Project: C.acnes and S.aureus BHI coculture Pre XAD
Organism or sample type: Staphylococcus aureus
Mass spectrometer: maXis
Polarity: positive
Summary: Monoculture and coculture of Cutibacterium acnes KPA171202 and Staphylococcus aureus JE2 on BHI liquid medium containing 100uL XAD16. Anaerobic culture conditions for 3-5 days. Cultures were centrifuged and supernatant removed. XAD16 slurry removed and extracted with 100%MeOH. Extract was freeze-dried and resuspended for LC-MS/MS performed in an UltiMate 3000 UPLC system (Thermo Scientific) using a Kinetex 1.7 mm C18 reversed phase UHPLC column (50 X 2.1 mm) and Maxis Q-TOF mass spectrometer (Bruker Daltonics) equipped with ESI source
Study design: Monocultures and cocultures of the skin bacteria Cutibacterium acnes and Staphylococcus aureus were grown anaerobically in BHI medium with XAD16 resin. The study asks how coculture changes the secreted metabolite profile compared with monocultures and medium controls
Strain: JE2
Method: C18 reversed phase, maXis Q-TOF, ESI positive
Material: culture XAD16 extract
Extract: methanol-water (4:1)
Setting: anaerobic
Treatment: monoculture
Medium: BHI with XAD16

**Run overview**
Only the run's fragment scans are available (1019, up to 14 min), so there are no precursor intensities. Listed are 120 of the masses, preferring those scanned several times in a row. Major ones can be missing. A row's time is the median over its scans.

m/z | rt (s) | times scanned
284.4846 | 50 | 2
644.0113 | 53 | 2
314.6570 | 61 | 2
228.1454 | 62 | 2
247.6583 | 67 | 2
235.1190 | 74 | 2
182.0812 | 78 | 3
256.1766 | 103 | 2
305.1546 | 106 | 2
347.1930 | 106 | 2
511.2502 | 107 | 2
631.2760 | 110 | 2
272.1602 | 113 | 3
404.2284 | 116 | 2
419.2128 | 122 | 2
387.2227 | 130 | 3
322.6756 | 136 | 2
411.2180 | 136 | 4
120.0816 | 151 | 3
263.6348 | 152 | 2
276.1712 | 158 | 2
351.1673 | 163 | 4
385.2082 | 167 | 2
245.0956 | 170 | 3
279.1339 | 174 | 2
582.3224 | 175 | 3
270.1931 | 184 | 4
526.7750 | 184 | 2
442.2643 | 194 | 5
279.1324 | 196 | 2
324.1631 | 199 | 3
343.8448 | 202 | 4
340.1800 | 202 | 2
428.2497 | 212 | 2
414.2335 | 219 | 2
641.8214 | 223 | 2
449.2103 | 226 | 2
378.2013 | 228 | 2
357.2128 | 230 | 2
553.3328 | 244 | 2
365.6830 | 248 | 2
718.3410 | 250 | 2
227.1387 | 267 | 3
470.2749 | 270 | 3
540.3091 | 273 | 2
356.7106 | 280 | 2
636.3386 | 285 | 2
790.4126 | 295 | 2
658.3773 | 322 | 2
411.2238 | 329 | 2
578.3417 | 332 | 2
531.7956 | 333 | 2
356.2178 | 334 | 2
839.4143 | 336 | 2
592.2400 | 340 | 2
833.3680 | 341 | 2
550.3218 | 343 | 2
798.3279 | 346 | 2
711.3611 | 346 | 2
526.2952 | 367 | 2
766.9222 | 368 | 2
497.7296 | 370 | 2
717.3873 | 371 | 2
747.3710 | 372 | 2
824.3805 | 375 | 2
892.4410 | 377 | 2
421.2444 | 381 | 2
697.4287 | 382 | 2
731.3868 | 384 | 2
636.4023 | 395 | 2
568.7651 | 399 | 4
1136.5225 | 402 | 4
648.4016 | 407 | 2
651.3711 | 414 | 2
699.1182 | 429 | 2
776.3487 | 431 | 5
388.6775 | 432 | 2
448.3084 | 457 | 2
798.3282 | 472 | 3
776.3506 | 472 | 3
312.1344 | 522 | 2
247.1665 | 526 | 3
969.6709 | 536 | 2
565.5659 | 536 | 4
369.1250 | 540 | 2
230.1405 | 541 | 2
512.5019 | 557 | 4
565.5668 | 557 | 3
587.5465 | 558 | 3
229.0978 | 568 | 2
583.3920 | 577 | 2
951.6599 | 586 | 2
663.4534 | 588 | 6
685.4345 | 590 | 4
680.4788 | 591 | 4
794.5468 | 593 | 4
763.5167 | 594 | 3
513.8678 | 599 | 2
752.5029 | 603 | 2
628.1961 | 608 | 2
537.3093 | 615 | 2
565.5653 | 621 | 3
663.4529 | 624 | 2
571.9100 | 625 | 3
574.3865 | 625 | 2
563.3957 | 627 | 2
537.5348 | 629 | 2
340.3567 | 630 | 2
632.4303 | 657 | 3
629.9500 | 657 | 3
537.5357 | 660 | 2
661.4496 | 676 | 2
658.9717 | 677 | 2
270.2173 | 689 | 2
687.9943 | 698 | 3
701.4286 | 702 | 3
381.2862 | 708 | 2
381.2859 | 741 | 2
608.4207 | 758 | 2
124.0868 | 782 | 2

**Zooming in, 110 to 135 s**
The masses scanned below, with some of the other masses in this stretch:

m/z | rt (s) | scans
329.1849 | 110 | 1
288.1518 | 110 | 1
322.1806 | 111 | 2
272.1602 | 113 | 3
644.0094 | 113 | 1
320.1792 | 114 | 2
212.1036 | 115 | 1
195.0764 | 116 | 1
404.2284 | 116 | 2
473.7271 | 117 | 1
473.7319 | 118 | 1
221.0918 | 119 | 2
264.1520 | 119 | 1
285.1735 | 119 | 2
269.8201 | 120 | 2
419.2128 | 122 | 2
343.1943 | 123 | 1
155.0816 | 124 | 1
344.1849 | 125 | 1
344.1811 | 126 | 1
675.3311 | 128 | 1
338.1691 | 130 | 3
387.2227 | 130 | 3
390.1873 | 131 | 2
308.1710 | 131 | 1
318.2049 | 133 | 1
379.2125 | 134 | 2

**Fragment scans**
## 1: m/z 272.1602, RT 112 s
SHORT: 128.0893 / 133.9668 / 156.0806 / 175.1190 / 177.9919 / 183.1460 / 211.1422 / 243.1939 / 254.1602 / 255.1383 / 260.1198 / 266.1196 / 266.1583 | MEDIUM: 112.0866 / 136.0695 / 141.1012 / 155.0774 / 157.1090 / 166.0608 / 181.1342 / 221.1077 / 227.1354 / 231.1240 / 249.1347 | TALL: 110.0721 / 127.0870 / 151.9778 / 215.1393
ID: Likely formula C12H21N3O4 ([M+H]+, ion C12H22N3O4+).
Fragment ions:
- 110.0721: C5H8N3+
- 112.0866: C5H10N3+
- 127.0870: C6H11N2O+
- 156.0806: C11H10N+
- 181.1342: C10H17N2O+ (loss of C2H5NO3)
- 215.1393: C10H19N2O3+ (loss of C2H3NO)
Candidates for C12H21N3O4 [M+H]+, with the chance of each:
- Gly-Pro-Val, CC(C)C(NC(=O)C1CCCN1C(=O)CN)C(=O)O 0.18
- something else 0.82

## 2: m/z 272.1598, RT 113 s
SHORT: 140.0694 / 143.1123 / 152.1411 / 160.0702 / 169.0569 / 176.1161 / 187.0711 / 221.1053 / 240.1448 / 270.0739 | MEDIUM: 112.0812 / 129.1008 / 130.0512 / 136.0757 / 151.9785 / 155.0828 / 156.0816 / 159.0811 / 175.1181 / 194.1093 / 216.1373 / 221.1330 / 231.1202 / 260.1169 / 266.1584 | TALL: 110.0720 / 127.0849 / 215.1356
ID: Ion formula C12H22N3O4+; adduct and structure open. A better scan would help confirm this.

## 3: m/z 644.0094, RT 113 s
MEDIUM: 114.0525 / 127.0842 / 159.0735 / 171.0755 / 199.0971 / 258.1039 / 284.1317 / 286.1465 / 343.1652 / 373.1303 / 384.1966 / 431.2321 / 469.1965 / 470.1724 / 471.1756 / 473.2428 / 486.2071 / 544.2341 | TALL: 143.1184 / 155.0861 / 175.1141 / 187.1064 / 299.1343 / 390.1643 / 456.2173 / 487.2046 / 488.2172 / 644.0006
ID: Fragments with one fitting formula: 155.0861 C12H11+, 143.1184 C7H15N2O+.

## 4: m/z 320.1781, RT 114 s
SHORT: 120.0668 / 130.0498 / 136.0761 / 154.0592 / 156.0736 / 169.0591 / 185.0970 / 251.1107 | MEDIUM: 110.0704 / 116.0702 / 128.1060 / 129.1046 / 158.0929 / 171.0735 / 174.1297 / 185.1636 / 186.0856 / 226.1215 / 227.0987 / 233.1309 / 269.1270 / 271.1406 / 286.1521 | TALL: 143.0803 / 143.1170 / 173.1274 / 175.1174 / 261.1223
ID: Fragments with one fitting formula: 136.0761 C8H10NO+, 116.0702 C5H10NO2+, 110.0704 C5H8N3+.

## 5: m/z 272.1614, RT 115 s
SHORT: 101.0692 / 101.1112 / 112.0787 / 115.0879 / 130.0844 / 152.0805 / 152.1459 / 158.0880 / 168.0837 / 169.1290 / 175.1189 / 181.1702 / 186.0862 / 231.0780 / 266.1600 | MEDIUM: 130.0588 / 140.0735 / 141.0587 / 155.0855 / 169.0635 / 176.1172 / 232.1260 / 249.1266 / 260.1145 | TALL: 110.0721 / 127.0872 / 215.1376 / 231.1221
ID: Ion formula probably C12H22N3O4+. A better scan would help confirm this.

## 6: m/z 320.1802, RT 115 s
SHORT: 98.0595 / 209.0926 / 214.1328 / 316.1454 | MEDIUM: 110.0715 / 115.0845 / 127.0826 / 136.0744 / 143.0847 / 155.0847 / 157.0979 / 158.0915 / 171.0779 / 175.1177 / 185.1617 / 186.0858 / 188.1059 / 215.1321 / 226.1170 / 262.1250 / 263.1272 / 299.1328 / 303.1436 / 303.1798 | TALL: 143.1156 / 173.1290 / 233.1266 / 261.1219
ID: Fragments with one fitting formula: 155.0847 C12H11+.

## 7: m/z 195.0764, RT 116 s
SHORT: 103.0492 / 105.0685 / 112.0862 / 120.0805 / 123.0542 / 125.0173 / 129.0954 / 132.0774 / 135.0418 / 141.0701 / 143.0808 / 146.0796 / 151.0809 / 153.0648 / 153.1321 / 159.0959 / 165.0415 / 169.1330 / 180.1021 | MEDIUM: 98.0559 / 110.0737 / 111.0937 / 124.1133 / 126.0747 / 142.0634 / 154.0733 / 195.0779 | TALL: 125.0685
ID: Ion formula C9H11N2O3+; adduct and structure open. This ion alone may not settle the call. Much of the strong signal is not assigned to this ion.

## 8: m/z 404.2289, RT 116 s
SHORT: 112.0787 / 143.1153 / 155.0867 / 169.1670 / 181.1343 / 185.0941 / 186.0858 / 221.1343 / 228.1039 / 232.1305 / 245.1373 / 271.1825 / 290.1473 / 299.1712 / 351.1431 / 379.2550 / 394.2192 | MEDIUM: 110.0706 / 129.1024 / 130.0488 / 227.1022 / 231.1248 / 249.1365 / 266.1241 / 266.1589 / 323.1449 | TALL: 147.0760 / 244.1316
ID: Fragments with one fitting formula: 147.0760 C5H11N2O3+, 129.1024 C6H13N2O+, 110.0706 C5H8N3+.

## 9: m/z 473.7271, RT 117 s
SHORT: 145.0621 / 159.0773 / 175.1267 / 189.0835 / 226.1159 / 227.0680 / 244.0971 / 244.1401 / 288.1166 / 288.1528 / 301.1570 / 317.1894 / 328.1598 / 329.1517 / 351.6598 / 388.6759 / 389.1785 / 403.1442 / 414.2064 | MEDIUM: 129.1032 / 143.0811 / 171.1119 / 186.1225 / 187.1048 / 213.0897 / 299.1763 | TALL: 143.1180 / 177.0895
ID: Fragments with one fitting formula: 143.1180 C7H15N2O+, 143.0811 C6H11N2O2+.

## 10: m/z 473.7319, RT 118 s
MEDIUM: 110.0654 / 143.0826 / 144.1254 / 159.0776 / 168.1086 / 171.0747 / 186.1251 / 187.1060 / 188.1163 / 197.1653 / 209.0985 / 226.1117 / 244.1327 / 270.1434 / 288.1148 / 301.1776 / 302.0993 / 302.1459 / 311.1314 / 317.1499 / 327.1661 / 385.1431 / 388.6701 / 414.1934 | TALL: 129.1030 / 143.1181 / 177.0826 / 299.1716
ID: Fragments with one fitting formula: 143.1181 C7H15N2O+, 129.1030 C6H13N2O+.

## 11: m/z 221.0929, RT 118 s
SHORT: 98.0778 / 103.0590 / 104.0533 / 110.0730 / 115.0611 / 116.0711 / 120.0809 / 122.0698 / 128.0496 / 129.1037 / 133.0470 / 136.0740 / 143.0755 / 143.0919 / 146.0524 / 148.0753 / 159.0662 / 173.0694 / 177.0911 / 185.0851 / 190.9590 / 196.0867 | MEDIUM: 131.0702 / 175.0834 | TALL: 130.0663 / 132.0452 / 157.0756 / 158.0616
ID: Ion formula C11H13N2O3+; adduct and structure open. A better scan would help confirm this.

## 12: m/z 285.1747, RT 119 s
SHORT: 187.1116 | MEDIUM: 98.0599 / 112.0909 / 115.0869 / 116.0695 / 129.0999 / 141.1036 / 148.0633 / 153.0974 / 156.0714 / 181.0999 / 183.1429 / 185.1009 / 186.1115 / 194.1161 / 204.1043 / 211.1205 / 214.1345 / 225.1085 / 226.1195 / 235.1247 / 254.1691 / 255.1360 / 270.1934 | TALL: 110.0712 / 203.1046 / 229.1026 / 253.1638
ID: Fragments with one fitting formula: 115.0869 C5H11N2O+, 110.0712 C5H8N3+.

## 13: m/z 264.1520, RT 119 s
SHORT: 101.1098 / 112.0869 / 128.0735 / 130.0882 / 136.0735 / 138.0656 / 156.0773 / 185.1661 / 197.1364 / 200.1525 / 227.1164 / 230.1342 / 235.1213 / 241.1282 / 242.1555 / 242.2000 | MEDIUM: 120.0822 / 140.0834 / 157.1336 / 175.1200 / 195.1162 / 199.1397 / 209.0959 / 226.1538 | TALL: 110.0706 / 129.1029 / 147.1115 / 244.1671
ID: Fragments with one fitting formula: 112.0869 C5H10N3+, 110.0706 C5H8N3+.

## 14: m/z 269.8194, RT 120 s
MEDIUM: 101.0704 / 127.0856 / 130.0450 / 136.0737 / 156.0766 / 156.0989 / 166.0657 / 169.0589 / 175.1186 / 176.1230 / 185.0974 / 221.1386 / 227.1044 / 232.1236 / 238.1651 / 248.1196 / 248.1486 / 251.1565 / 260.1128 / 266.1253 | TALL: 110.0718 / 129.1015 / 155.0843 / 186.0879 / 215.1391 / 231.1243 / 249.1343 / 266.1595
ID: Unassigned.

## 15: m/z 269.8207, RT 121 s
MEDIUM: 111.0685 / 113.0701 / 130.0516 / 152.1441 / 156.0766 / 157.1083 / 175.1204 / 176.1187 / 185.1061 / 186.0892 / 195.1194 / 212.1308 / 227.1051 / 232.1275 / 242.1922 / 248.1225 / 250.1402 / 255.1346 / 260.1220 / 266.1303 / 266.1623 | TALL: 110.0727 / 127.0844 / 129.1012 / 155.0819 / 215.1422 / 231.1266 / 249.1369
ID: No annotation.

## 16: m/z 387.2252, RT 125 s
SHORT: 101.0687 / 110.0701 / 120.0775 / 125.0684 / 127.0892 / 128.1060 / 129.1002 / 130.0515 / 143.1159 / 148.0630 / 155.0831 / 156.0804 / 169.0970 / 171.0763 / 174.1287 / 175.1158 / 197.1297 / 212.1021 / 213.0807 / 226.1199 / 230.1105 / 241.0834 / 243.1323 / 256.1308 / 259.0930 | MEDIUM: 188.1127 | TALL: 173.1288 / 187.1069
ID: Ion formula probably C17H31N4O6+.
Fragment ions:
- 120.0775: C3H10N3O2+
- 169.0970: C8H13N2O2+
- 171.0763: C7H11N2O3+
- 173.1288: C8H17N2O2+
- 174.1287: C12H16N+
- 187.1069: C8H15N2O3+
- 212.1021: C9H14N3O3+
- 259.0930: C10H15N2O6+

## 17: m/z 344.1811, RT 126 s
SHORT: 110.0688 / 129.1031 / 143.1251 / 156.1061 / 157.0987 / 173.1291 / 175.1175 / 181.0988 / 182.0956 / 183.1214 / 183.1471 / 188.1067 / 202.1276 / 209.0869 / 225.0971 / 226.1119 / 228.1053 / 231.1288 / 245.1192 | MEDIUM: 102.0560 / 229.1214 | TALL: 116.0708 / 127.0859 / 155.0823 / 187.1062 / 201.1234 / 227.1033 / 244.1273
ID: Ion formula probably C15H26N3O6+.
Fragment ions:
- 116.0708: C5H10NO2+
- 127.0859: C6H11N2O+
- 129.1031: C6H13N2O+
- 155.0823: C7H11N2O2+
- 182.0956: C13H12N+
- 201.1234: C9H17N2O3+
- 227.1033: C10H15N2O4+
- 229.1214: C13H15N3O+•

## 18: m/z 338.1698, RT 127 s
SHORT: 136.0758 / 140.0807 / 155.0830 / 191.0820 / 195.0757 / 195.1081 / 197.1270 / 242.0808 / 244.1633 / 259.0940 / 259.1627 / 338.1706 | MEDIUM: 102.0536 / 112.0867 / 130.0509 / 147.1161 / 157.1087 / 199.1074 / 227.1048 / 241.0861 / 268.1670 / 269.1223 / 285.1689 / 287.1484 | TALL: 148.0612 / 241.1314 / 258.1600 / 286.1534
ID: Ion formula probably C16H24N3O5+. This spectrum alone may not be enough to confirm it.
Fragment ions:
- 112.0867: C5H10N3+
- 136.0758: C8H10NO+
- 147.1161: C11H15+
- 148.0612: C5H10NO4+
- 191.0820: C10H11N2O2+
- 195.0757: C9H11N2O3+
- 199.1074: C9H15N2O3+
- 227.1048: C13H13N3O+•
- 241.0861: C15H13O3+
- 241.1314: C12H19NO4+•
- 242.0808: C14H12NO3+
- 258.1600: C15H20N3O+ (loss of CH4O4)
- 285.1689: C13H23N3O4+•
- 286.1534: C13H22N2O5+•
- 287.1484: C12H21N3O5+•
- 338.1706: C16H24N3O5+ precursor
Candidates for C16H23N3O5 [M+H]+, with the chance of each:
- Val-Gly-Tyr, CC(C)C(N)C(=O)NCC(=O)NC(Cc1ccc(O)cc1)C(=O)O 0.18
- something else 0.82

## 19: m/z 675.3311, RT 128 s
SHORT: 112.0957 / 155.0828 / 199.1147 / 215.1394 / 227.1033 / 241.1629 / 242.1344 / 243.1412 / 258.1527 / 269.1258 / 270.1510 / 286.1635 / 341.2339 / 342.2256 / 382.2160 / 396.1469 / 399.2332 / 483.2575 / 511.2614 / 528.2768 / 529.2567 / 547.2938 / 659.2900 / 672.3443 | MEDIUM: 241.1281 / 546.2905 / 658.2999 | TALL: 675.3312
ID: Likely formula C27H46N8O12 ([M+H]+, ion C27H47N8O12+). A better scan would help confirm this.
Fragment ions:
- 215.1394: C10H19N2O3+
- 241.1281: C9H21O7+
- 241.1629: C6H21N6O4+
- 342.2256: C14H28N7O3+
- 396.1469: C11H22N7O9+
- 529.2567: C17H37N8O11+
- 675.3312: C27H47N8O12+ precursor
Candidates for C27H46N8O12 [M+H]+, with the chance of each:
- CC(C)CC(NC(=O)C(CCC(=O)O)NC(=O)C(N)CCCN=C(N)N)C(=O)NC(CCC(=O)O)C(=O)NC(CCC(=O)O)C(=O)O 0.12
- CCC(C)C(NC(=O)C(CCC(=O)O)NC(=O)C(N)CCCNC(=N)N)C(=O)NC(CCC(=O)O)C(=O)NC(CCC(=O)O)C(=O)O (in silico) 0.03
- something else 0.85

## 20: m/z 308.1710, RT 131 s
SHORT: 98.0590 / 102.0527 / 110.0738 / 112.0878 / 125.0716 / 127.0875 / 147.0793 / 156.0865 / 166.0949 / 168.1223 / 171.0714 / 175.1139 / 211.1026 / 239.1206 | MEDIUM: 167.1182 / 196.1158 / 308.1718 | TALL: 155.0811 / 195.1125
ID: Ion formula probably C14H22N5O3+. This spectrum alone may not be enough to confirm it.
Fragment ions:
- 125.0716: C6H9N2O+
- 127.0875: C6H11N2O+
- 155.0811: C7H11N2O2+
- 167.1182: C9H15N2O+
- 195.1125: C10H15N2O2+
- 308.1718: C14H22N5O3+ precursor

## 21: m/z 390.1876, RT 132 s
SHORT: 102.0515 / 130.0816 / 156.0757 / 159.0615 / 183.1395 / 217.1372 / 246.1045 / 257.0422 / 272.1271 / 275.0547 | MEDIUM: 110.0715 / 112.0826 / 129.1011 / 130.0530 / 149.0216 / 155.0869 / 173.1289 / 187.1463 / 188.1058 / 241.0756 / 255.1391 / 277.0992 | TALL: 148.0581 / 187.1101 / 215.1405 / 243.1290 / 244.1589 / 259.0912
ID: Ion formula C16H28N3O8+; adduct and structure open. A better scan would help confirm this.

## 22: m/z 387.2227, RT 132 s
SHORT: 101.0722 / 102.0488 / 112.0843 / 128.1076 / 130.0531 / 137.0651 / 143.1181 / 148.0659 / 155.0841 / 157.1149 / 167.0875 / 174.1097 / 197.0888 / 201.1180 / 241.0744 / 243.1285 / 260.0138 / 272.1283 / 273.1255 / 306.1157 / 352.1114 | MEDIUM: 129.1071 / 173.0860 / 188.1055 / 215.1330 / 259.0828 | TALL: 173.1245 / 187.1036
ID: Ion formula C17H31N4O6+; adduct and structure open. A better scan would help confirm this.

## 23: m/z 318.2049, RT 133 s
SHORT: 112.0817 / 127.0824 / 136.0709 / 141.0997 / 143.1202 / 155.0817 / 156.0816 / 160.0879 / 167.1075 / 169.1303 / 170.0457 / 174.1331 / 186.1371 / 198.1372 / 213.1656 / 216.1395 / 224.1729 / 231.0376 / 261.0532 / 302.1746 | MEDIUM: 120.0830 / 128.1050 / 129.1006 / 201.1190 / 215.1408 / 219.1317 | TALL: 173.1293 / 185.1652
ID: Fragments with one fitting formula: 167.1075 C10H15O2+.

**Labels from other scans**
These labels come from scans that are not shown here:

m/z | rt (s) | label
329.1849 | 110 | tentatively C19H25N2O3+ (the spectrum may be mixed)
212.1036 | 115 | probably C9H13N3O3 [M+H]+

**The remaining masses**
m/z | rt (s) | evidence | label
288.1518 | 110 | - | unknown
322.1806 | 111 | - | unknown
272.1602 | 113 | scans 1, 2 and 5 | probably C12H21N3O4 [M+H]+
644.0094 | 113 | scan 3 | unknown
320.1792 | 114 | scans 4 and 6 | unknown
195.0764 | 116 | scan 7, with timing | probably [M+H-NH3]+ of the molecule that gives 212.1036 (C9H13N3O3)
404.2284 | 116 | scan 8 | unknown
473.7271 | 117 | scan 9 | unknown
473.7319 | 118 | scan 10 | unknown
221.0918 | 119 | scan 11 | probably C11H13N2O3+
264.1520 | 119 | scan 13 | unknown
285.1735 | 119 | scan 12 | unknown
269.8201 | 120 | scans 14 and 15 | unknown
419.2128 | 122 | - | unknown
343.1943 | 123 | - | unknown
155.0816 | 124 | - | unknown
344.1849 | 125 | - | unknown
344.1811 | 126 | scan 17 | tentatively C15H26N3O6+
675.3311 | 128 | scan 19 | probably C27H46N8O12 [M+H]+
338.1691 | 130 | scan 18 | tentatively C16H24N3O5+
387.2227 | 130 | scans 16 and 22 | tentatively C17H31N4O6+
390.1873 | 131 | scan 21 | probably C16H28N3O8+
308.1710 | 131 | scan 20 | tentatively C14H22N5O3+
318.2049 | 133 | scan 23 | unknown
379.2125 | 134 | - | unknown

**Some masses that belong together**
- At 115 s, 2 masses probably come from one molecule, C9H13N3O3: 212.1036 [M+H]+ and 195.0764 [M+H-NH3]+.